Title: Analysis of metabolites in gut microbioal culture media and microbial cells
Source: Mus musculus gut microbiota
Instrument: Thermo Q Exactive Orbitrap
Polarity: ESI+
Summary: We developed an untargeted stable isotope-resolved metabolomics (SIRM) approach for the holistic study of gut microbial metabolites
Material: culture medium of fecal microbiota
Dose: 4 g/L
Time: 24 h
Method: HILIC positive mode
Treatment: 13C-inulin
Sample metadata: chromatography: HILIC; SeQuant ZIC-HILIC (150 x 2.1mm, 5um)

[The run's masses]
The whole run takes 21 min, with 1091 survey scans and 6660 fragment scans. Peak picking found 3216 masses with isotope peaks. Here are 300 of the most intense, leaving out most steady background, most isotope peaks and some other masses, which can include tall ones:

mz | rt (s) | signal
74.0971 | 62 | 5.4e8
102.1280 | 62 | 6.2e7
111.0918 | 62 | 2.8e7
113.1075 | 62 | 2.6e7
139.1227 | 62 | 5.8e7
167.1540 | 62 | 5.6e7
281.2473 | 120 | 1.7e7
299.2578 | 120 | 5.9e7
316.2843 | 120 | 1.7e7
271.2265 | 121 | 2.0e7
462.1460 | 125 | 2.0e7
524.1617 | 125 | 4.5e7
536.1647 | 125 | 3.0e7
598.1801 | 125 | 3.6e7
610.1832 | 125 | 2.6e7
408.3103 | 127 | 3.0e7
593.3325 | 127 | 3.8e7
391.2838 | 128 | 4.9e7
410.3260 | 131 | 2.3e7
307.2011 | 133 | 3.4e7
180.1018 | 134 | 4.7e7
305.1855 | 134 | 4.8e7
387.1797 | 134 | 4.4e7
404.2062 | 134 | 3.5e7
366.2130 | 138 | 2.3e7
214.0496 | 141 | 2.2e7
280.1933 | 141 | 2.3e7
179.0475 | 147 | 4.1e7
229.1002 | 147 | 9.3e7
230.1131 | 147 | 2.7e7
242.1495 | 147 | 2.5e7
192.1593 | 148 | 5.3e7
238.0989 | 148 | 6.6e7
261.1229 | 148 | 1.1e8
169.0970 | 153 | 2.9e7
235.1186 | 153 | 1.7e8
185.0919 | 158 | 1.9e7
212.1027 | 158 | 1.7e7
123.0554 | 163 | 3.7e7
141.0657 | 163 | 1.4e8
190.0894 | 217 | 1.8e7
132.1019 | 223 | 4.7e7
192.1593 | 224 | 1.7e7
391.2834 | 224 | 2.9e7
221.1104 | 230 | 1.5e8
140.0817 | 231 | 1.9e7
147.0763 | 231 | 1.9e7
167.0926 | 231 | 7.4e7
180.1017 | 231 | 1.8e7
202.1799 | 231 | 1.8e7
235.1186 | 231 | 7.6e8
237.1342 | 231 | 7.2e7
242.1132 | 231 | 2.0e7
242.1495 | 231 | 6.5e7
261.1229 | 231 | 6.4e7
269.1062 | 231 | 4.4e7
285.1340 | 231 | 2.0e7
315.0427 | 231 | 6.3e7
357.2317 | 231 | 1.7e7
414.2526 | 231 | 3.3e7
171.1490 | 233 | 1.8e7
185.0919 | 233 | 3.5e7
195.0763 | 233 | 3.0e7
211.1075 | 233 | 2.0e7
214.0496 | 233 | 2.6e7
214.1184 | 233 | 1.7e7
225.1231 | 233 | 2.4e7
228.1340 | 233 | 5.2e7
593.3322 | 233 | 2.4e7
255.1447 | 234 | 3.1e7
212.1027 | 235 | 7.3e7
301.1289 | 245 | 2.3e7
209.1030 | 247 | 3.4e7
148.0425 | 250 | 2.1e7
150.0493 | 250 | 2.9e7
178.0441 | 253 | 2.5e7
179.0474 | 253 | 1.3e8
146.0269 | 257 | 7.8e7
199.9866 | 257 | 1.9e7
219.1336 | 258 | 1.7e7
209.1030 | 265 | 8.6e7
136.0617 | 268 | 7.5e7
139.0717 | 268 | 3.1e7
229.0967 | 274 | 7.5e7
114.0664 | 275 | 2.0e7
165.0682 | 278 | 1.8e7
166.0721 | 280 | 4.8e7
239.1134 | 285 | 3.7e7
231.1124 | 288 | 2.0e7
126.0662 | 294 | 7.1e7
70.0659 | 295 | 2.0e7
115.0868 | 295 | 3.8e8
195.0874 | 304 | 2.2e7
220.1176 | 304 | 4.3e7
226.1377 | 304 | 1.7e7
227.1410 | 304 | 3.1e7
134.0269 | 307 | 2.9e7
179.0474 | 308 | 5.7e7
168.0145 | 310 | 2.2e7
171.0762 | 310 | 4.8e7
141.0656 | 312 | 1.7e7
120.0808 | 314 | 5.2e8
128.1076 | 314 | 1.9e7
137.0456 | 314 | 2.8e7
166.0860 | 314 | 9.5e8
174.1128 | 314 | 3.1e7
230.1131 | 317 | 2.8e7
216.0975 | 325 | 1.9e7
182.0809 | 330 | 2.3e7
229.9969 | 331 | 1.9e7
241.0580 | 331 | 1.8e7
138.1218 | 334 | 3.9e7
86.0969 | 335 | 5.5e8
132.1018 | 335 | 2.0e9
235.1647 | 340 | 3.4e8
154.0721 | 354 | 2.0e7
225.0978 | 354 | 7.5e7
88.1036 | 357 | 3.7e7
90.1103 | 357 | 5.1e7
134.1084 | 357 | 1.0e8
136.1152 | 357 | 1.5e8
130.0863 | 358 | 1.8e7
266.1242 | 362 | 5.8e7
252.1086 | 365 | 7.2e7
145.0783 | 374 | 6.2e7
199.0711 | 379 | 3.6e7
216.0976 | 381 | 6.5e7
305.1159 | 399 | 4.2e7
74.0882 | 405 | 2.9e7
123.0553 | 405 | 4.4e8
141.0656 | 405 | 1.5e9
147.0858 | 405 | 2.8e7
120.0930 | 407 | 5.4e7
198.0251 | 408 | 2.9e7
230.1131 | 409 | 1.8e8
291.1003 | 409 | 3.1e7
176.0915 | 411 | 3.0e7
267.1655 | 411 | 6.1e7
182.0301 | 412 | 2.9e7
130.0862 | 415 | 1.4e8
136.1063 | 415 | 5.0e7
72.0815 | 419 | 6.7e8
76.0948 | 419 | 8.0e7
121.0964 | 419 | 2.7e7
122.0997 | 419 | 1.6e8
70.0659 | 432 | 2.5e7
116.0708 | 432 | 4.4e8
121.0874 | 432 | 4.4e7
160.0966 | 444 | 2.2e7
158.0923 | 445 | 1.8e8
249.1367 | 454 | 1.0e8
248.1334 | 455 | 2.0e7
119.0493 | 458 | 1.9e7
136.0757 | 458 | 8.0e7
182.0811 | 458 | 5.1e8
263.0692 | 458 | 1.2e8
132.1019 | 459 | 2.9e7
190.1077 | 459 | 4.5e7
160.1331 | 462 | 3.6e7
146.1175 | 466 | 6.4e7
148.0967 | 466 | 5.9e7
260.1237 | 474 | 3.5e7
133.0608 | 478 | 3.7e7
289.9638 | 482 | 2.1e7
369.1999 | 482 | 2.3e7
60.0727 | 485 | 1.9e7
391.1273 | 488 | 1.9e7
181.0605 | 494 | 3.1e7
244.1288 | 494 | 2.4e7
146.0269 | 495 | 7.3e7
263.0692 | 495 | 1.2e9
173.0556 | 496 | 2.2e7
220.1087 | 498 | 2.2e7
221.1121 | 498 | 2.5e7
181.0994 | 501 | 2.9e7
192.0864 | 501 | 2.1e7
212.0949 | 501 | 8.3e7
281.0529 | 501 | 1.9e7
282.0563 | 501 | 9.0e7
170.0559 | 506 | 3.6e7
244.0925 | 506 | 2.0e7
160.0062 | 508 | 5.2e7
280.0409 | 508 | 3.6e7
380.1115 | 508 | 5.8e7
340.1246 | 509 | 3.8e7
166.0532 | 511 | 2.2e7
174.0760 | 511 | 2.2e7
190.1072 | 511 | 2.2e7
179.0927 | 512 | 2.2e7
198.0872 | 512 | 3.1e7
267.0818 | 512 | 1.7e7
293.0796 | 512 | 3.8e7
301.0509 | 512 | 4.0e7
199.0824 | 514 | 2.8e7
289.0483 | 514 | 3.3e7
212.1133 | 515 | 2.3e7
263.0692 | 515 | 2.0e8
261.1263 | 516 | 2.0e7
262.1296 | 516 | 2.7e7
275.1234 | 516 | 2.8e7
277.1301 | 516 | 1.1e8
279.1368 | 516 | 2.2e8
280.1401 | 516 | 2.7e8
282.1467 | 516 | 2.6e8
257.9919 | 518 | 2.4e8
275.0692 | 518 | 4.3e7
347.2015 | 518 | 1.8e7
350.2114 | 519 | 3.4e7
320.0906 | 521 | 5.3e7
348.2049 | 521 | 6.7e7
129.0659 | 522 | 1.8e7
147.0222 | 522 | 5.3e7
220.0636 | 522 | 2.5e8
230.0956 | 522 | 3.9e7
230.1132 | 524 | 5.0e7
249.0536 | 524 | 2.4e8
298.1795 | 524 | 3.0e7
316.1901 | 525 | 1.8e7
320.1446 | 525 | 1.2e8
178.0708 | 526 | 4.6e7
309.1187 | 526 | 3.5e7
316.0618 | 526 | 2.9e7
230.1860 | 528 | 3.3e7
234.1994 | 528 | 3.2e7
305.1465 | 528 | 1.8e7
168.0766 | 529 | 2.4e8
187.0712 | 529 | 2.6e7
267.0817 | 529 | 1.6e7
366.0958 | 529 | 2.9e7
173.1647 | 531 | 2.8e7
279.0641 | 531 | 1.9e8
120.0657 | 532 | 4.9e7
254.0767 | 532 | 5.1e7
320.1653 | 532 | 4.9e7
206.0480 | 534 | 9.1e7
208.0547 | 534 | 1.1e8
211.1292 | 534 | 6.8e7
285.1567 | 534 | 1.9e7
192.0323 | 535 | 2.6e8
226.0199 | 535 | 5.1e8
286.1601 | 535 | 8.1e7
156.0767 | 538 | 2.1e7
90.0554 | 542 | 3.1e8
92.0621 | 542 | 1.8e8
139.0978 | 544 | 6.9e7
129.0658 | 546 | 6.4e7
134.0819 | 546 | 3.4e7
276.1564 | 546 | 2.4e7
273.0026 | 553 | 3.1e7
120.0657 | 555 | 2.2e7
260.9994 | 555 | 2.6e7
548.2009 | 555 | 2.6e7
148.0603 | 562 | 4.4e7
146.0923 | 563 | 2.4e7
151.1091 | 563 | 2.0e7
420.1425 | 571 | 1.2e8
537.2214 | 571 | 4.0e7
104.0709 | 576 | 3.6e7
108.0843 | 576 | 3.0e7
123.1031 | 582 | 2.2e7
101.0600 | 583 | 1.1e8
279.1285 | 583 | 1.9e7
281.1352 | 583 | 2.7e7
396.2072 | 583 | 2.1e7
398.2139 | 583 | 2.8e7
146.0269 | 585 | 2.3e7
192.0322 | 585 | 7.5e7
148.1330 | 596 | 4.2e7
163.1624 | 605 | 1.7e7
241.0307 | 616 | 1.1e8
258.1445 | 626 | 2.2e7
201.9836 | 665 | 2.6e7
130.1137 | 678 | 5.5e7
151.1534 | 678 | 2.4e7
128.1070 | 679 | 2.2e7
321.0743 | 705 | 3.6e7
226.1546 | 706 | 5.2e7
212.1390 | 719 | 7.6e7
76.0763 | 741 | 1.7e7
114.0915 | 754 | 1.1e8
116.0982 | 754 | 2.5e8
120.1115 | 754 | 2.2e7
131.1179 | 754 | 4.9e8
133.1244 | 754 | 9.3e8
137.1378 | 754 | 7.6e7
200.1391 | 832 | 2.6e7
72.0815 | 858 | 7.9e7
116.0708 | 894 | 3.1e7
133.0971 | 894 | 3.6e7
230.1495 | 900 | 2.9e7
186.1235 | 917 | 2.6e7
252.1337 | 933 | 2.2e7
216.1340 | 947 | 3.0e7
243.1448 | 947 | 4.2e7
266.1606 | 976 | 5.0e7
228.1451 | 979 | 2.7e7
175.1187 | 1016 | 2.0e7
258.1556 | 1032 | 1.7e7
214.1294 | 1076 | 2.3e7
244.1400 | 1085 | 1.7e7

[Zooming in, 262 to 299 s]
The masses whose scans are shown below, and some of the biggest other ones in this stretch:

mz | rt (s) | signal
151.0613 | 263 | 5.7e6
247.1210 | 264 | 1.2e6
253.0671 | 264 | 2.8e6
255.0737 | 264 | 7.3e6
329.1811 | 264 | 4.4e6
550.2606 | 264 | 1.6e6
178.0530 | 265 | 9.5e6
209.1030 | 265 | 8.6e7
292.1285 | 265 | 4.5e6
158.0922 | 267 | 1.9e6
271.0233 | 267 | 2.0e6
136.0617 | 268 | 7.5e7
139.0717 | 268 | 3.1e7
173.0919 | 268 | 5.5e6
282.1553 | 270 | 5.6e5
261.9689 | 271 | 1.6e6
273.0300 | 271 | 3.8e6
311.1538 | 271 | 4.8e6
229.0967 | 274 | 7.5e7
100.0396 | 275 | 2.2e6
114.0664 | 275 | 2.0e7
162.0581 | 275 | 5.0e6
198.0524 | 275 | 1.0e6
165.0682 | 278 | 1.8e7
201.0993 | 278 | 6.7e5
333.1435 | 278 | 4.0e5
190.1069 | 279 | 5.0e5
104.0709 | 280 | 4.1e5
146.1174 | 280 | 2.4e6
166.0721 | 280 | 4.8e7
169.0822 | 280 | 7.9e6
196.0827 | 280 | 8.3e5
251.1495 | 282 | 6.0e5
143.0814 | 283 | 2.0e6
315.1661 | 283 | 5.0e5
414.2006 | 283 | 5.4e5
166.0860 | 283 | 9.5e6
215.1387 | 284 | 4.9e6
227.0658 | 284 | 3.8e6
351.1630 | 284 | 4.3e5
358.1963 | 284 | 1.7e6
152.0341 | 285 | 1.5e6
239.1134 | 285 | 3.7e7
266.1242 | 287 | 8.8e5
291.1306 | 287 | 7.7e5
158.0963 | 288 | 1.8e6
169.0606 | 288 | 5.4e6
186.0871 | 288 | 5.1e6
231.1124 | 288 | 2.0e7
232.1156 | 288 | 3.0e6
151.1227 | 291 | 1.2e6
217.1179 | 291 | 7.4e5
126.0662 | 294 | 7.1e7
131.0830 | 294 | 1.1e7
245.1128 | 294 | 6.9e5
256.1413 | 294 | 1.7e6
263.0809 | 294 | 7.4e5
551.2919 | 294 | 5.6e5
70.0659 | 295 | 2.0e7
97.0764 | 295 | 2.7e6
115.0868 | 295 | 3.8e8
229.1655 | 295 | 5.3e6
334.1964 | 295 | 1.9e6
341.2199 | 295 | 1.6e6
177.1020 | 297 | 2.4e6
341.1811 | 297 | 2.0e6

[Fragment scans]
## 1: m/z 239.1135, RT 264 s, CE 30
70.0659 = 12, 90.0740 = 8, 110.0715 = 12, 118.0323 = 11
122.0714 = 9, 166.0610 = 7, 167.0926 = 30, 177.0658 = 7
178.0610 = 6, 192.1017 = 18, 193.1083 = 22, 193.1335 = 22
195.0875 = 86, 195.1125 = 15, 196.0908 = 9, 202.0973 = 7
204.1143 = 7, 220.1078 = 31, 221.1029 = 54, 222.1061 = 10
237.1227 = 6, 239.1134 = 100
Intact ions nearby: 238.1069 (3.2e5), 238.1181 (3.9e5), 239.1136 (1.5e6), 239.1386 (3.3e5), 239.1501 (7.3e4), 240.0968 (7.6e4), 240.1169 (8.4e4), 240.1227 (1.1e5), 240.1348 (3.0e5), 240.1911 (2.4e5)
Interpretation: Ion C10H15N4O3+, likely [M+H]+ of C10H14N4O3; structure open. Class: Carboxylic acids and derivatives.
Chance of each structure for C10H14N4O3 [M+H]+:
CC(O)C1NC(=O)C(Cc2cnc[nH]2)NC1=O (in silico) (0.16)
none of these (0.84)
Annotated peaks:
239.1134 C10H15N4O3+ precursor
221.1029 C10H13N4O2+ (H2O lost)
195.0875 C8H11N4O2+ (C2H4O lost)
193.1083 C9H13N4O+ (CH2O2 lost)
192.1017 C9H12N4O+•
178.0610 C8H8N3O2+ (C2H7NO lost)
177.0658 C9H9N2O2+ (CH6N2O lost)
167.0926 C7H11N4O+ (C3H4O2 lost)
166.0610 C7H8N3O2+ (C3H7NO lost)
122.0714 C6H8N3+ (C4H7NO3 lost)
110.0715 C5H8N3+ (C5H7NO3 lost)
70.0659 C4H8N+ (C6H7N3O3 lost)

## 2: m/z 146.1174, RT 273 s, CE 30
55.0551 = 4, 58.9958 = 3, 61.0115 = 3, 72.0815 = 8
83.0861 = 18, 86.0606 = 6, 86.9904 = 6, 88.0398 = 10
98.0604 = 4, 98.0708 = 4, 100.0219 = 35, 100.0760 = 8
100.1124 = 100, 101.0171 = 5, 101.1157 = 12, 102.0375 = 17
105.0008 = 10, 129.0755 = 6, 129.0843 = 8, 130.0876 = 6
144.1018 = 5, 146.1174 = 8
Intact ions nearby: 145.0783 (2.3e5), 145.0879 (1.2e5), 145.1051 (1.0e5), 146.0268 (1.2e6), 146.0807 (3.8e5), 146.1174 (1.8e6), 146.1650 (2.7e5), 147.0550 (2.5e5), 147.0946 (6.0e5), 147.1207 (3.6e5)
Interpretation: The ion is C7H16NO2+. Class: Carboxylic acids and derivatives.
Chance of each structure for C7H15NO2 [M+H]+:
2-Aminoheptanoic acid, CCCCCC(N)C(=O)O (0.20)
CC(C)CC(C)(N)C(=O)O (0.06)
N-Methyl-leucine, CNC(CC(C)C)C(=O)O (0.05)
none of these (0.69)
Annotated peaks:
146.1174 C7H16NO2+ precursor
100.1124 C6H14N+ (CH2O2 lost)
100.0760 C5H10NO+ (C2H6O lost)
88.0398 C3H6NO2+ (C4H10 lost)
86.0606 C4H8NO+ (C3H8O lost)
83.0861 C6H11+ (CH5NO2 lost)
72.0815 C4H10N+ (C3H6O2 lost)

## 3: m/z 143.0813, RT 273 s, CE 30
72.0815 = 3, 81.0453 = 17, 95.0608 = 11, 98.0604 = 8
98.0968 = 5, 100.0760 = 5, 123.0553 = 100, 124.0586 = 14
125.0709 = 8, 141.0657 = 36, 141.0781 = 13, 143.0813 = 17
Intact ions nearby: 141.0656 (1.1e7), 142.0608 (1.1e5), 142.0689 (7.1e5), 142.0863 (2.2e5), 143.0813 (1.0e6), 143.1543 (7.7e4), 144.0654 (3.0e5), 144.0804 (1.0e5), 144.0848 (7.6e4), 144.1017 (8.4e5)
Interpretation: The ion is C6H11N2O2+.

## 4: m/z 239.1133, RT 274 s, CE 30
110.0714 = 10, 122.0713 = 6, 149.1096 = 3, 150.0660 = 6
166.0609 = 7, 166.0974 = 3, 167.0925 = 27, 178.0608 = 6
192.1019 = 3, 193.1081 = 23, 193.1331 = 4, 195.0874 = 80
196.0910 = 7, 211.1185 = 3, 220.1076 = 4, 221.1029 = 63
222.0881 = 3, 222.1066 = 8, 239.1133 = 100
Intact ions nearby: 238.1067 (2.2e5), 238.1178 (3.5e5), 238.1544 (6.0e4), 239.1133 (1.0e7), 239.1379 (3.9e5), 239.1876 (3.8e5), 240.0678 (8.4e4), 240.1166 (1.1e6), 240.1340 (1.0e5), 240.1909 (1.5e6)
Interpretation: Ion C10H15N4O3+, likely [M+H]+ of C10H14N4O3; structure open. Class: Carboxylic acids and derivatives.
Chance of each structure for C10H14N4O3 [M+H]+:
CC(O)C1NC(=O)C(Cc2cnc[nH]2)NC1=O (in silico) (0.16)
none of these (0.84)
Annotated peaks:
239.1133 C10H15N4O3+ precursor
221.1029 C10H13N4O2+ (H2O lost)
195.0874 C8H11N4O2+ (C2H4O lost)
193.1081 C9H13N4O+ (CH2O2 lost)
178.0608 C8H8N3O2+ (C2H7NO lost)
167.0925 C7H11N4O+ (C3H4O2 lost)
166.0609 C7H8N3O2+ (C3H7NO lost)
150.0660 C7H8N3O+ (C3H7NO2 lost)
122.0713 C6H8N3+ (C4H7NO3 lost)
110.0714 C5H8N3+ (C5H7NO3 lost)

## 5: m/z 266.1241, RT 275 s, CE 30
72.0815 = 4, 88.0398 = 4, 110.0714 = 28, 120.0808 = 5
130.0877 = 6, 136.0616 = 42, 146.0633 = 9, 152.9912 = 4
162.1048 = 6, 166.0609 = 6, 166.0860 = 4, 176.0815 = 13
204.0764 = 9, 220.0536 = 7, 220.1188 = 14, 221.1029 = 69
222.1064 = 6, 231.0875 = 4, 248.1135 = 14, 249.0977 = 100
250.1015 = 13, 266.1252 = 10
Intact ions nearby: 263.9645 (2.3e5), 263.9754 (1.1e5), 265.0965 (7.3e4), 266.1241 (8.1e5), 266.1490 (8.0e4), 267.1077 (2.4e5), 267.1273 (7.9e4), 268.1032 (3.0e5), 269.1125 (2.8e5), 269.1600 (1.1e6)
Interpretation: Best ion formula, uncertain: C11H16N5O3+.
Annotated peaks:
266.1252 C11H16N5O3+ precursor
249.0977 C11H13N4O3+ (NH3 lost)
221.1029 C10H13N4O2+ (CH3NO lost)
220.1188 C10H14N5O+ (CH2O2 lost)
204.0764 C10H10N3O2+ (CH6N2O lost)
176.0815 C9H10N3O+ (C2H6N2O2 lost)
166.0860 C9H12NO2+ (C2H4N4O lost)
166.0609 C7H8N3O2+ (C4H8N2O lost)
136.0616 C5H6N5+ (C6H10O3 lost)
120.0808 C8H10N+ (C3H6N4O3 lost)
110.0714 C5H8N3+ (C6H8N2O3 lost)

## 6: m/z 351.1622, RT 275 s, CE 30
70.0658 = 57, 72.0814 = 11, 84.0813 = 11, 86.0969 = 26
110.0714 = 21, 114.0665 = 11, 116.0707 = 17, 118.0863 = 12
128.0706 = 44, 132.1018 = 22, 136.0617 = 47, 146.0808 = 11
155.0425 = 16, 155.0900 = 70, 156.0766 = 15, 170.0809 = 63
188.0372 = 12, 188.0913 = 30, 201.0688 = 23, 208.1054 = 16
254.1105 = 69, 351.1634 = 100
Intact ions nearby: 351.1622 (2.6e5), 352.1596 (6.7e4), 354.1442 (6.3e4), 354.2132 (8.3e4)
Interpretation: By mass alone: 156.0766 C6H10N3O2+, 146.0808 C6H12NO3+, 136.0617 C5H6N5+, 132.1018 C6H14NO2+, 128.0706 C6H10NO2+, 118.0863 C5H12NO2+, 116.0707 C5H10NO2+, 114.0665 C4H8N3O+, 110.0714 C5H8N3+, 86.0969 C5H12N+, 84.0813 C5H10N+, 72.0814 C4H10N+, 70.0658 C4H8N+. Possible markers: 136.0617 (protonated adenine), 110.0714 (histidine immonium), 86.0969 (leucine or isoleucine immonium). Candidate ion formulas, none certain: C14H24N4NaO5+ 0.13.

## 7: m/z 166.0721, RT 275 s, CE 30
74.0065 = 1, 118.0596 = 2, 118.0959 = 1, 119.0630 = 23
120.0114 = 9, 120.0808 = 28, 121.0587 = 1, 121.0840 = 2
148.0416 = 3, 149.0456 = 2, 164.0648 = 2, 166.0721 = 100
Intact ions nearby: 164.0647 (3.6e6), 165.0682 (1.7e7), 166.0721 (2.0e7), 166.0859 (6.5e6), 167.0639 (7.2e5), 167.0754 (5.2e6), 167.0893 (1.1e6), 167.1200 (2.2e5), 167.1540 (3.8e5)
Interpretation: By mass alone: 149.0456 C6H5N4O+, 120.0808 C8H10N+. Possible markers: 120.0808 (phenylalanine immonium).

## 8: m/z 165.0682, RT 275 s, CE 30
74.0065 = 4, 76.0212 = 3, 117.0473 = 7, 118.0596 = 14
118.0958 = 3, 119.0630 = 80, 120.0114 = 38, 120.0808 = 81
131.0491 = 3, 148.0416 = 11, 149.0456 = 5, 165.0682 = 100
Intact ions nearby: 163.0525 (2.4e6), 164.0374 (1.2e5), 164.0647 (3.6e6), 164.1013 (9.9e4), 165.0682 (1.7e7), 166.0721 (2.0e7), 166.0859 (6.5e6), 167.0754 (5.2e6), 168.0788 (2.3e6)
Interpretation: Losses from the precursor: NH3 to 148.0416, C2H7N to 120.0114, CH2O2 to 119.0630.

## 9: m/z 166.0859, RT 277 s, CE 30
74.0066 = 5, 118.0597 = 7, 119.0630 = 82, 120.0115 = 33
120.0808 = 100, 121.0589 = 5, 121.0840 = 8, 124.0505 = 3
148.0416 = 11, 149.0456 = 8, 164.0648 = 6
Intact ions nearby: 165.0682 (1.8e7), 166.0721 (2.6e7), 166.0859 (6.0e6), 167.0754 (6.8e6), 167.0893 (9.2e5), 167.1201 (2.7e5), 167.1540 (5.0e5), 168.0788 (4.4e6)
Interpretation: Ion C9H12NO2+, likely [M+H]+ of C9H11NO2; structure open. The spectrum may be mixed.

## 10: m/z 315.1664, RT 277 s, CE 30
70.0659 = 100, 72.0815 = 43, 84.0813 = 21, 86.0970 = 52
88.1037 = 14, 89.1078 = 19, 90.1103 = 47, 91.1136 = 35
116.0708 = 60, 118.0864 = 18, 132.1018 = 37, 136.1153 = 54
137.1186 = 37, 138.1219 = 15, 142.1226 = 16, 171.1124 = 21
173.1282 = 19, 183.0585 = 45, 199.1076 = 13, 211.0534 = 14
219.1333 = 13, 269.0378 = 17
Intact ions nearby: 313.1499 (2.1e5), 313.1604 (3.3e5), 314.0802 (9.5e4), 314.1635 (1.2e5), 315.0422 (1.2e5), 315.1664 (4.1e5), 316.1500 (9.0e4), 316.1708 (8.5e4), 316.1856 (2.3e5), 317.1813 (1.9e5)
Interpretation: By mass alone: 142.1226 C8H16NO+, 132.1018 C6H14NO2+, 118.0864 C5H12NO2+, 116.0708 C5H10NO2+, 89.1078 C4H13N2+, 86.0970 C5H12N+, 84.0813 C5H10N+, 72.0815 C4H10N+, 70.0659 C4H8N+. Possible markers: 86.0970 (leucine or isoleucine immonium), 84.0813 (lysine or pipecolate immonium), 70.0659 (proline immonium).

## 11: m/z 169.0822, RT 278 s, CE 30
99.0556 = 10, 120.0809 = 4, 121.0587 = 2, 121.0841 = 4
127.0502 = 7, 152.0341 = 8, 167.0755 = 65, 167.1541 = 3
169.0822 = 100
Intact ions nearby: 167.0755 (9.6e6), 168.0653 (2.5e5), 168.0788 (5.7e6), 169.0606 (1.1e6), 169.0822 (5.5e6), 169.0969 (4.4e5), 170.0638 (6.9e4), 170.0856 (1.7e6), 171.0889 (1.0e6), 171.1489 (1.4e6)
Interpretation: Unassigned.

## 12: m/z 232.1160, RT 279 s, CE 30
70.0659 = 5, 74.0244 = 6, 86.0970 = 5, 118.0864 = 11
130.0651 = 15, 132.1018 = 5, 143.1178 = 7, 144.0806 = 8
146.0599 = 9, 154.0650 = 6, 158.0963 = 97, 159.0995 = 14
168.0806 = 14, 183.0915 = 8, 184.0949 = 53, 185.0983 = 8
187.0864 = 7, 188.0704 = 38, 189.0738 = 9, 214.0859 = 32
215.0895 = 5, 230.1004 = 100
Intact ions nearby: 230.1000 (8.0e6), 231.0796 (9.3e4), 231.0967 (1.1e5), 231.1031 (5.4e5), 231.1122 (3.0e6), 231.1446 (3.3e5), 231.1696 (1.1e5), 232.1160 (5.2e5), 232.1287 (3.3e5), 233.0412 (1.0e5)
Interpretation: The ion is C13H15N2O2+. What was isolated is the M+1 isotope of that ion.

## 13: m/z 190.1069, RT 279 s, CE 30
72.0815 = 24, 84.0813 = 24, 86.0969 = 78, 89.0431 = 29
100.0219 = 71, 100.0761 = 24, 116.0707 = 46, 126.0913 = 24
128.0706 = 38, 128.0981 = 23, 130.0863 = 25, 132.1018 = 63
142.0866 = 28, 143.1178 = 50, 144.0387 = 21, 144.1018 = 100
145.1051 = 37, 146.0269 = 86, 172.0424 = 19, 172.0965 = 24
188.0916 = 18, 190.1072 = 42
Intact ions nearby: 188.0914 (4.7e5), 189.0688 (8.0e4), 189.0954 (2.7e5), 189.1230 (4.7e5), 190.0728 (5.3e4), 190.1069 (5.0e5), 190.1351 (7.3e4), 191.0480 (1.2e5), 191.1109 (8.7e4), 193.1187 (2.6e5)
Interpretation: The ion is C8H16NO4+.
Annotated peaks:
190.1072 C8H16NO4+ precursor
172.0965 C8H14NO3+ (H2O lost)
144.1018 C7H14NO2+ (CH2O2 lost)
142.0866 C7H12NO2+ (CH4O2 lost)
132.1018 C6H14NO2+ (C2H2O2 lost)
130.0863 C6H12NO2+ (C2H4O2 lost)
128.0706 C6H10NO2+ (C2H6O2 lost)
126.0913 C7H12NO+ (CH2O2 + H2O lost)
116.0707 C5H10NO2+ (C3H6O2 lost)
100.0761 C5H10NO+ (C3H6O3 lost)
86.0969 C5H12N+ (C3H4O4 lost)
84.0813 C5H10N+ (C3H6O4 lost)
72.0815 C4H10N+ (C4H6O4 lost)

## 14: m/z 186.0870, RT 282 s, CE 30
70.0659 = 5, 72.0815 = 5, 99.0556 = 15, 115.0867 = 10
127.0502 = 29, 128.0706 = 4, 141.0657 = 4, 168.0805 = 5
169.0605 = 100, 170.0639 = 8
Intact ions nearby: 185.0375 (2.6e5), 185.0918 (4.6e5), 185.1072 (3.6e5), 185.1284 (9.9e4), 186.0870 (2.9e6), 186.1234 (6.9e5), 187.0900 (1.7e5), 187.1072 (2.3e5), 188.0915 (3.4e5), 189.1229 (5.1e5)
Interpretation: The ion is C7H12N3O3+.
Chance of each structure for C7H11N3O3 [M+H]+:
2-(5-methyl-3,6-dioxopiperazin-2-yl)acetamide, CC1NC(=O)C(CC(N)=O)NC1=O (0.13)
none of these (0.87)
Annotated peaks:
169.0605 C7H9N2O3+ (NH3 lost)
141.0657 C6H9N2O2+ (CH3NO lost)
128.0706 C6H10NO2+ (CH2N2O lost)
127.0502 C5H7N2O2+ (C2H5NO lost)
115.0867 C5H11N2O+ (C2HNO2 lost)
99.0556 C4H7N2O+ (C3H5NO2 lost)
72.0815 C4H10N+ (C3H2N2O3 lost)
70.0659 C4H8N+ (C3H4N2O3 lost)

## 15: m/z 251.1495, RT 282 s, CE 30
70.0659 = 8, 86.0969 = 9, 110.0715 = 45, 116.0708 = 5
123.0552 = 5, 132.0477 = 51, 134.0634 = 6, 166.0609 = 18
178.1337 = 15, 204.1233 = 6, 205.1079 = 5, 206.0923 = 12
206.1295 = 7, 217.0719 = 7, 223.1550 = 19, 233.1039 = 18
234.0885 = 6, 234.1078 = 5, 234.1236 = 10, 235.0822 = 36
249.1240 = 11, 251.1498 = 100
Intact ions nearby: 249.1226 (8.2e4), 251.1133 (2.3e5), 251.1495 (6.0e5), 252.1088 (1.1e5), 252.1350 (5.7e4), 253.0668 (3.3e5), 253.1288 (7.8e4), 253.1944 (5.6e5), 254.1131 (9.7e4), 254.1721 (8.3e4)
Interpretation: Best ion formula, uncertain: C12H19N4O2+. Possibly formed in the source.
Annotated peaks:
251.1498 C12H19N4O2+ precursor
234.1236 C12H16N3O2+ (NH3 lost)
223.1550 C11H19N4O+ (CO lost)
206.1295 C11H16N3O+ (CH3NO lost)
206.0923 C10H12N3O2+ (C2H7N lost)
205.1079 C10H13N4O+ (C2H6O lost)
178.1337 C10H16N3+ (C2H3NO2 lost)
166.0609 C7H8N3O2+ (C5H11N lost)
123.0552 C6H7N2O+ (C6H12N2O lost)
116.0708 C5H10NO2+ (C7H9N3 lost)
110.0715 C5H8N3+ (C7H11NO2 lost)
86.0969 C5H12N+ (C7H7N3O2 lost)
70.0659 C4H8N+ (C8H11N3O2 lost)

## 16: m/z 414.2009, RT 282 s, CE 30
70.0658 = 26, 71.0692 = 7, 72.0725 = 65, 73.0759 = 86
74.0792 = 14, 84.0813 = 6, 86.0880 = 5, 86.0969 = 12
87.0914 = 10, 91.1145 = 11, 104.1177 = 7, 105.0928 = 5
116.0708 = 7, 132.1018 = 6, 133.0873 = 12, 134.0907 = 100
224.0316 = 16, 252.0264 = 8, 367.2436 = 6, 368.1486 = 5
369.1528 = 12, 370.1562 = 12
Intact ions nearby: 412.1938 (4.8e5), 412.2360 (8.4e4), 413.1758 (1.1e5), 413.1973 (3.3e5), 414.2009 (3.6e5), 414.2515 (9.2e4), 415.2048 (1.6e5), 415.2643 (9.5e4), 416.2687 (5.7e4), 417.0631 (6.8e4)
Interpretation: By mass alone: 132.1018 C6H14NO2+, 116.0708 C5H10NO2+, 87.0914 C4H11N2+, 86.0969 C5H12N+, 84.0813 C5H10N+, 73.0759 C3H9N2+, 70.0658 C4H8N+. Possible markers: 70.0658 (proline immonium).

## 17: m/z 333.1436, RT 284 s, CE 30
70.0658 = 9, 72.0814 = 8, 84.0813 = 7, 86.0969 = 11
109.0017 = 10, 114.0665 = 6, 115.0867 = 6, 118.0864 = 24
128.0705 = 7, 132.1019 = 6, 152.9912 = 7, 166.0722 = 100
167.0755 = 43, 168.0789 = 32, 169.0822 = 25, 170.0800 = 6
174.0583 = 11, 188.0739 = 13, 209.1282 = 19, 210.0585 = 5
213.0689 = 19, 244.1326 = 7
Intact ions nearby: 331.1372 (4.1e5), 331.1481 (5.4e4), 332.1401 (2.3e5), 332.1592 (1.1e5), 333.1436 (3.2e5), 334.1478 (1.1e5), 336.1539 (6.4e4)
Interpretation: By mass alone: 132.1019 C6H14NO2+, 128.0705 C6H10NO2+, 118.0864 C5H12NO2+, 115.0867 C5H11N2O+, 114.0665 C4H8N3O+, 86.0969 C5H12N+, 84.0813 C5H10N+, 72.0814 C4H10N+, 70.0658 C4H8N+.

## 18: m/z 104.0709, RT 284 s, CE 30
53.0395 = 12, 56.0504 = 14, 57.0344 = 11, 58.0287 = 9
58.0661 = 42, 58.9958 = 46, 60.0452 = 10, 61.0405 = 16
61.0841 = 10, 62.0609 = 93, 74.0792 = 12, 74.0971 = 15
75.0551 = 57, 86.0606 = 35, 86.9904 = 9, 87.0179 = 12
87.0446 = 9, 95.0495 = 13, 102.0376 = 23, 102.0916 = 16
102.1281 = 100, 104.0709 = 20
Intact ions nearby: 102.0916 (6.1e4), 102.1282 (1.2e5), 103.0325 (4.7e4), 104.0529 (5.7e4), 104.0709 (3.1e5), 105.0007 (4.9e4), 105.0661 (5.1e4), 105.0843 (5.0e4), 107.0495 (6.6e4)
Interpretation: Best ion formula, uncertain: C4H10NO2+. This scan alone may not settle the call.

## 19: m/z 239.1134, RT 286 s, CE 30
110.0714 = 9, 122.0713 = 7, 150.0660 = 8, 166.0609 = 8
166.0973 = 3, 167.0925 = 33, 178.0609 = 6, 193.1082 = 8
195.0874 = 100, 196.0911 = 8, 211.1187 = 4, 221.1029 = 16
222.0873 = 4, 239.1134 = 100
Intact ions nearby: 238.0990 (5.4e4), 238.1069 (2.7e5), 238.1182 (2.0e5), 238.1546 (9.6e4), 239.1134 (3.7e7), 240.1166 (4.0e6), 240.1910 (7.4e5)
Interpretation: The ion is C10H15N4O3+. Class: Carboxylic acids and derivatives.
Annotated peaks:
239.1134 C10H15N4O3+ precursor
221.1029 C10H13N4O2+ (H2O lost)
195.0874 C8H11N4O2+ (C2H4O lost)
193.1082 C9H13N4O+ (CH2O2 lost)
178.0609 C8H8N3O2+ (C2H7NO lost)
167.0925 C7H11N4O+ (C3H4O2 lost)
166.0609 C7H8N3O2+ (C3H7NO lost)
150.0660 C7H8N3O+ (C3H7NO2 lost)
122.0713 C6H8N3+ (C4H7NO3 lost)
110.0714 C5H8N3+ (C5H7NO3 lost)

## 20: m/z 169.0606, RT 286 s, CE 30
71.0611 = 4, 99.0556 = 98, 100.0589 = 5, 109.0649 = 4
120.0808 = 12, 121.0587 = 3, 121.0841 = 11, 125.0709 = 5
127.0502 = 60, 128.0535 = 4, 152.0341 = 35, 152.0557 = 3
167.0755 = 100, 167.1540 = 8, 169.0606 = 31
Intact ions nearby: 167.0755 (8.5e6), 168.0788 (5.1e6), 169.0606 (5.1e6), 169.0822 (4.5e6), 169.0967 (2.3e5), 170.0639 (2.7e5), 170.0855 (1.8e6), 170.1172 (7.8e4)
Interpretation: Appears at about the same time as scan 14, whose fragments include this mass, so it may be a piece broken off in the ion source. From this scan alone: The ion is C7H9N2O3+. The spectrum may be mixed.
Annotated peaks:
169.0606 C7H9N2O3+ precursor
152.0341 C7H6NO3+ (NH3 lost)
127.0502 C5H7N2O2+ (C2H2O lost)
125.0709 C6H9N2O+ (CO2 lost)
99.0556 C4H7N2O+ (C3H2O2 lost)

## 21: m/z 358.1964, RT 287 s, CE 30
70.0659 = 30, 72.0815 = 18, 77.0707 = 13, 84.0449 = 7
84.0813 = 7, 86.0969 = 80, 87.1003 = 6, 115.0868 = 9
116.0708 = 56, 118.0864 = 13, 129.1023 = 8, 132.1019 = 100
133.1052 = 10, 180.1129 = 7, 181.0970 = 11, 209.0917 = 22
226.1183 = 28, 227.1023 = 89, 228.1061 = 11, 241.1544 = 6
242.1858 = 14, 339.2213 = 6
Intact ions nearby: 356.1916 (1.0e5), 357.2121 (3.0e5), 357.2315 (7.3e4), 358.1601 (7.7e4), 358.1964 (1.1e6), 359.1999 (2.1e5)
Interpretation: Ion C16H28N3O6+, likely [M+H]+ of C16H27N3O6; structure open.
Annotated peaks:
242.1858 C12H24N3O2+ (C4H4O4 lost)
241.1544 C12H21N2O3+ (C4H7NO3 lost)
227.1023 C10H15N2O4+ (C6H13NO2 lost)
226.1183 C10H16N3O3+ (C6H12O3 lost)
209.0917 C10H13N2O3+ (C6H15NO3 lost)
181.0970 C9H13N2O2+ (C7H15NO4 lost)
180.1129 C9H14N3O+ (C7H14O5 lost)
132.1019 C6H14NO2+
129.1023 C6H13N2O+
118.0864 C5H12NO2+
116.0708 C5H10NO2+
115.0868 C5H11N2O+
86.0969 C5H12N+
84.0813 C5H10N+
84.0449 C4H6NO+
77.0707 C2H9N2O+
72.0815 C4H10N+
70.0659 C4H8N+

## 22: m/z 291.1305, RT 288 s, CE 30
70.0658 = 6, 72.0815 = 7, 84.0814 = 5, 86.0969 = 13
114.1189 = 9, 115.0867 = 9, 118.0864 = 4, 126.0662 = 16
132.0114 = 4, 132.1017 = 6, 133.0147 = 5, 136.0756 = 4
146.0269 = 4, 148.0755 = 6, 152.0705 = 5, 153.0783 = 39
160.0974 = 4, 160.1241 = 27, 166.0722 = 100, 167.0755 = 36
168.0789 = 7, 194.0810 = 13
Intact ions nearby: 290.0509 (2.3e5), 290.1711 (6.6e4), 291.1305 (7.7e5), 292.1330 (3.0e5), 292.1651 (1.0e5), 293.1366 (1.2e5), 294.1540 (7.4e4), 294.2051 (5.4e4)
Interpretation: By mass alone: 132.1017 C6H14NO2+, 126.0662 C5H8N3O+, 115.0867 C5H11N2O+, 86.0969 C5H12N+, 72.0815 C4H10N+, 70.0658 C4H8N+.

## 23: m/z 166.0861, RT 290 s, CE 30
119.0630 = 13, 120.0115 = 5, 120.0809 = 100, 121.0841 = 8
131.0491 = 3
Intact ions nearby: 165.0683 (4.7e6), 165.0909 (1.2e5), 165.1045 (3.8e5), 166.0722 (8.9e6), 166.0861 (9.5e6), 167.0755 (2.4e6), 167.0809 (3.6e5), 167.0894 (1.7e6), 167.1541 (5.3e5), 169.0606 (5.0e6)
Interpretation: Neutral formula C9H11NO2 ([M+H]+); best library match Phenylalanine, SMILES NC(Cc1ccccc1)C(=O)O. Belongs to Organic acids and derivatives / Carboxylic acids and derivatives.
Annotated peaks:
131.0491 C9H7O+ (H2O + NH3 lost)
120.0809 C8H10N+ (CH2O2 lost)

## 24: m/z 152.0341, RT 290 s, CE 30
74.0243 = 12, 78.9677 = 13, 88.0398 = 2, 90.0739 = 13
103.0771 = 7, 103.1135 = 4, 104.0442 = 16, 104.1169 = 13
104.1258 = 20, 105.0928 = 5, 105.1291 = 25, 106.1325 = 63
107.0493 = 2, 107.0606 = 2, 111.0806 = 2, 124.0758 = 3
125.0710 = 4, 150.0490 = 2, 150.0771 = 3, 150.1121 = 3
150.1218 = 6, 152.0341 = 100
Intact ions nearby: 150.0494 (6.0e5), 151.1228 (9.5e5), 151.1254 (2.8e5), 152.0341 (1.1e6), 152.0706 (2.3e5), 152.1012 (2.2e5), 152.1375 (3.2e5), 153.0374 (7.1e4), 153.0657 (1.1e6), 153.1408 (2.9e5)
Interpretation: Best ion formula, uncertain: C7H6NO3+.

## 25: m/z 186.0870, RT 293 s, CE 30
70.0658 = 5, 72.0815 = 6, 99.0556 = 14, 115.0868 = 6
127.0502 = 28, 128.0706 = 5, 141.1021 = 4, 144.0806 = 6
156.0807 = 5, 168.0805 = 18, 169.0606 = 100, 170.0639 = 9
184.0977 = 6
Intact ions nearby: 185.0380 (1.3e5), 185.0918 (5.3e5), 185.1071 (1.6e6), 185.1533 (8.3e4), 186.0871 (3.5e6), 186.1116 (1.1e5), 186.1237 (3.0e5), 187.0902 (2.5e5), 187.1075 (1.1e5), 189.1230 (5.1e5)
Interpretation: The ion is C7H12N3O3+.
Chance of each structure for C7H11N3O3 [M+H]+:
2-(5-methyl-3,6-dioxopiperazin-2-yl)acetamide, CC1NC(=O)C(CC(N)=O)NC1=O (0.13)
none of these (0.87)
Annotated peaks:
169.0606 C7H9N2O3+ (NH3 lost)
128.0706 C6H10NO2+ (CH2N2O lost)
127.0502 C5H7N2O2+ (C2H5NO lost)
115.0868 C5H11N2O+ (C2HNO2 lost)
99.0556 C4H7N2O+ (C3H5NO2 lost)
72.0815 C4H10N+ (C3H2N2O3 lost)
70.0658 C4H8N+ (C3H4N2O3 lost)

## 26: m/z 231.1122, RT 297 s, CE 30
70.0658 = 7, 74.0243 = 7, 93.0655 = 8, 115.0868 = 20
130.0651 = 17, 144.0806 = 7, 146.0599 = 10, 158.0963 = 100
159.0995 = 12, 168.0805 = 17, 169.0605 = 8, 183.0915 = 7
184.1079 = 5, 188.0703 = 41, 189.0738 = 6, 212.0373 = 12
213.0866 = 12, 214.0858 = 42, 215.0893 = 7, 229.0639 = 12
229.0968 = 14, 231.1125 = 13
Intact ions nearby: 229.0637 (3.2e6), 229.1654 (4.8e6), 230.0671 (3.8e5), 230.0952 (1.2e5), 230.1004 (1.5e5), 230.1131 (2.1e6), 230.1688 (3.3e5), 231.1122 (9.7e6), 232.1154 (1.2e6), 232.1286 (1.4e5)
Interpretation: [M+H]+ of C13H14N2O2. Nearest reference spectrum Tetrahydroharman-3-carboxylic acid, CC1NC(C(=O)O)Cc2c1[nH]c1ccccc21; the fit is partial, so an isomer is as likely. Class: Alkaloids and derivatives > Harmala alkaloids.
Annotated peaks:
231.1125 C13H15N2O2+ precursor
214.0858 C13H12NO2+ (NH3 lost)
188.0703 C11H10NO2+ (C2H5N lost)
168.0805 C12H10N+ (CH5NO2 lost)
158.0963 C11H12N+ (C2H3NO2 lost)
146.0599 C9H8NO+ (C4H7NO lost)
144.0806 C10H10N+ (C3H5NO2 lost)
130.0651 C9H8N+ (C4H7NO2 lost)
74.0243 C2H4NO2+ (C11H11N lost)

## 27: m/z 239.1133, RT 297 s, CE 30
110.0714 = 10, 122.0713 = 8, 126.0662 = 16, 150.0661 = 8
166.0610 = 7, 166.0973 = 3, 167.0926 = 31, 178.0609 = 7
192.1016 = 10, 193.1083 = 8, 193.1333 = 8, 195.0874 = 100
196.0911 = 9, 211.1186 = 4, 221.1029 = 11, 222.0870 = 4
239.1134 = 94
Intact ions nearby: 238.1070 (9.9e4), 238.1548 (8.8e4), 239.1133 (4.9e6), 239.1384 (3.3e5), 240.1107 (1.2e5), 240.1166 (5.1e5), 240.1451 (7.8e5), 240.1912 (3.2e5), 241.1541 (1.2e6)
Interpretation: Ion C10H15N4O3+, likely [M+H]+ of C10H14N4O3; structure open. Class: Carboxylic acids and derivatives.
Chance of each structure for C10H14N4O3 [M+H]+:
CC(O)C1NC(=O)C(Cc2cnc[nH]2)NC1=O (in silico) (0.16)
none of these (0.84)
Annotated peaks:
239.1134 C10H15N4O3+ precursor
222.0870 C10H12N3O3+ (NH3 lost)
221.1029 C10H13N4O2+ (H2O lost)
195.0874 C8H11N4O2+ (C2H4O lost)
193.1083 C9H13N4O+ (CH2O2 lost)
178.0609 C8H8N3O2+ (C2H7NO lost)
167.0926 C7H11N4O+ (C3H4O2 lost)
166.0610 C7H8N3O2+ (C3H7NO lost)
150.0661 C7H8N3O+ (C3H7NO2 lost)
126.0662 C5H8N3O+ (C5H7NO2 lost)
122.0713 C6H8N3+ (C4H7NO3 lost)
110.0714 C5H8N3+ (C5H7NO3 lost)

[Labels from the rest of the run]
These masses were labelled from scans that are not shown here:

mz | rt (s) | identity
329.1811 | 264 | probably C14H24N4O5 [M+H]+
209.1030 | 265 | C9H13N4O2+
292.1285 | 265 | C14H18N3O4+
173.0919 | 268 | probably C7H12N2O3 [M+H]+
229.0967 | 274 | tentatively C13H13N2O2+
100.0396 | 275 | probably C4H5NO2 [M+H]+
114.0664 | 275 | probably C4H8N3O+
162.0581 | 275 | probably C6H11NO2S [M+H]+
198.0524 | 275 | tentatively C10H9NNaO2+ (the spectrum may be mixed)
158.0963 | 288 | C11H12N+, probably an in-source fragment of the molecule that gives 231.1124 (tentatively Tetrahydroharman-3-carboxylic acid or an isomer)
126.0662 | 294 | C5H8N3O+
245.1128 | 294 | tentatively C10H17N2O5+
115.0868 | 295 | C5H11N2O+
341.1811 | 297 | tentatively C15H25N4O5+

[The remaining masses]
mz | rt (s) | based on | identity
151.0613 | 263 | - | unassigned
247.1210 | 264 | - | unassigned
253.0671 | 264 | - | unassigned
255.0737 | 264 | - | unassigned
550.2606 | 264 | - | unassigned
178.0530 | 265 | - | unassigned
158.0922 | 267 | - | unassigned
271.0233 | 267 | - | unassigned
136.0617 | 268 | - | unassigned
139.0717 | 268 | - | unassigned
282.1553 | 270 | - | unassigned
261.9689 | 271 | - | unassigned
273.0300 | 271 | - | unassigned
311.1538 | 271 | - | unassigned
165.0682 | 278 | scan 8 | unassigned
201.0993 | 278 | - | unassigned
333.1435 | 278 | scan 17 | unassigned
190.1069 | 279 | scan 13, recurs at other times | C8H16NO4+ (perhaps background, or a peak's tail)
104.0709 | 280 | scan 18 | tentatively C4H10NO2+
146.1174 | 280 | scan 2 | C7H16NO2+
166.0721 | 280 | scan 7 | unassigned
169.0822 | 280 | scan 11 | unassigned
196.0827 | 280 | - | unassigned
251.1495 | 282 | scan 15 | tentatively C12H19N4O2+
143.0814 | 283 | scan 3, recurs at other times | probably C6H11N2O2+ (perhaps background, or a peak's tail)
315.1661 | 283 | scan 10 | unassigned
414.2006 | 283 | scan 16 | unassigned
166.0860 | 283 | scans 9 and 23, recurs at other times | putatively Phenylalanine, C9H11NO2 [M+H]+ (perhaps background, or a peak's tail)
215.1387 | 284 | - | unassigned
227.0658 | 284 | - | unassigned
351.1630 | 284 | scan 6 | unassigned
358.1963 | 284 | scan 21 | probably C16H27N3O6 [M+H]+
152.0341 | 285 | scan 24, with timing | probably [M+H-NH3]+ of the molecule that gives 169.0606 (C7H8N2O3)
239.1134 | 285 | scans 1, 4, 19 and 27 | probably C10H14N4O3 [M+H]+
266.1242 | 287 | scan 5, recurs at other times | tentatively C11H16N5O3+ (perhaps background, or a peak's tail)
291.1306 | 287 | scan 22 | unassigned
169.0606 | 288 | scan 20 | C7H9N2O3+ (the spectrum may be mixed), which with 186.0871 and 152.0341 fits [M+H]+ of C7H8N2O3
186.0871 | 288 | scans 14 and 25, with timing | probably [M+NH4]+ of the molecule that gives 169.0606 (C7H8N2O3)
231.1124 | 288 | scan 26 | tentatively Tetrahydroharman-3-carboxylic acid or an isomer, C13H14N2O2 [M+H]+
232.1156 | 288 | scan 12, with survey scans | probably an isotope peak of 231.1124
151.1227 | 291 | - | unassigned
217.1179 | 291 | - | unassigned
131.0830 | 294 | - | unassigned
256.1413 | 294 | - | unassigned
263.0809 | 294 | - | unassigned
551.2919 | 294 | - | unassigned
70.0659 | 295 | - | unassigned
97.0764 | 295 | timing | probably [M+H-H2O]+ of the molecule that gives 115.0868 (C5H10N2O)
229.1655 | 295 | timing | probably [2M+H]+ of the molecule that gives 115.0868 (C5H10N2O)
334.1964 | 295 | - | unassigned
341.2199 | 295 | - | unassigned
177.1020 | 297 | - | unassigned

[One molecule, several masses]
- At 288 s, 2 masses probably come from one molecule, tentatively Tetrahydroharman-3-carboxylic acid or an isomer (C13H14N2O2): 231.1124 [M+H]+ and 158.0963 fragment.
- At 288 s, 3 masses probably come from one molecule, C7H8N2O3: 169.0606 [M+H]+, 186.0871 [M+NH4]+ and 152.0341 [M+H-NH3]+.
- At 295 s, 3 masses probably come from one molecule, C5H10N2O: 115.0868 [M+H]+, 97.0764 [M+H-H2O]+ and 229.1655 [2M+H]+.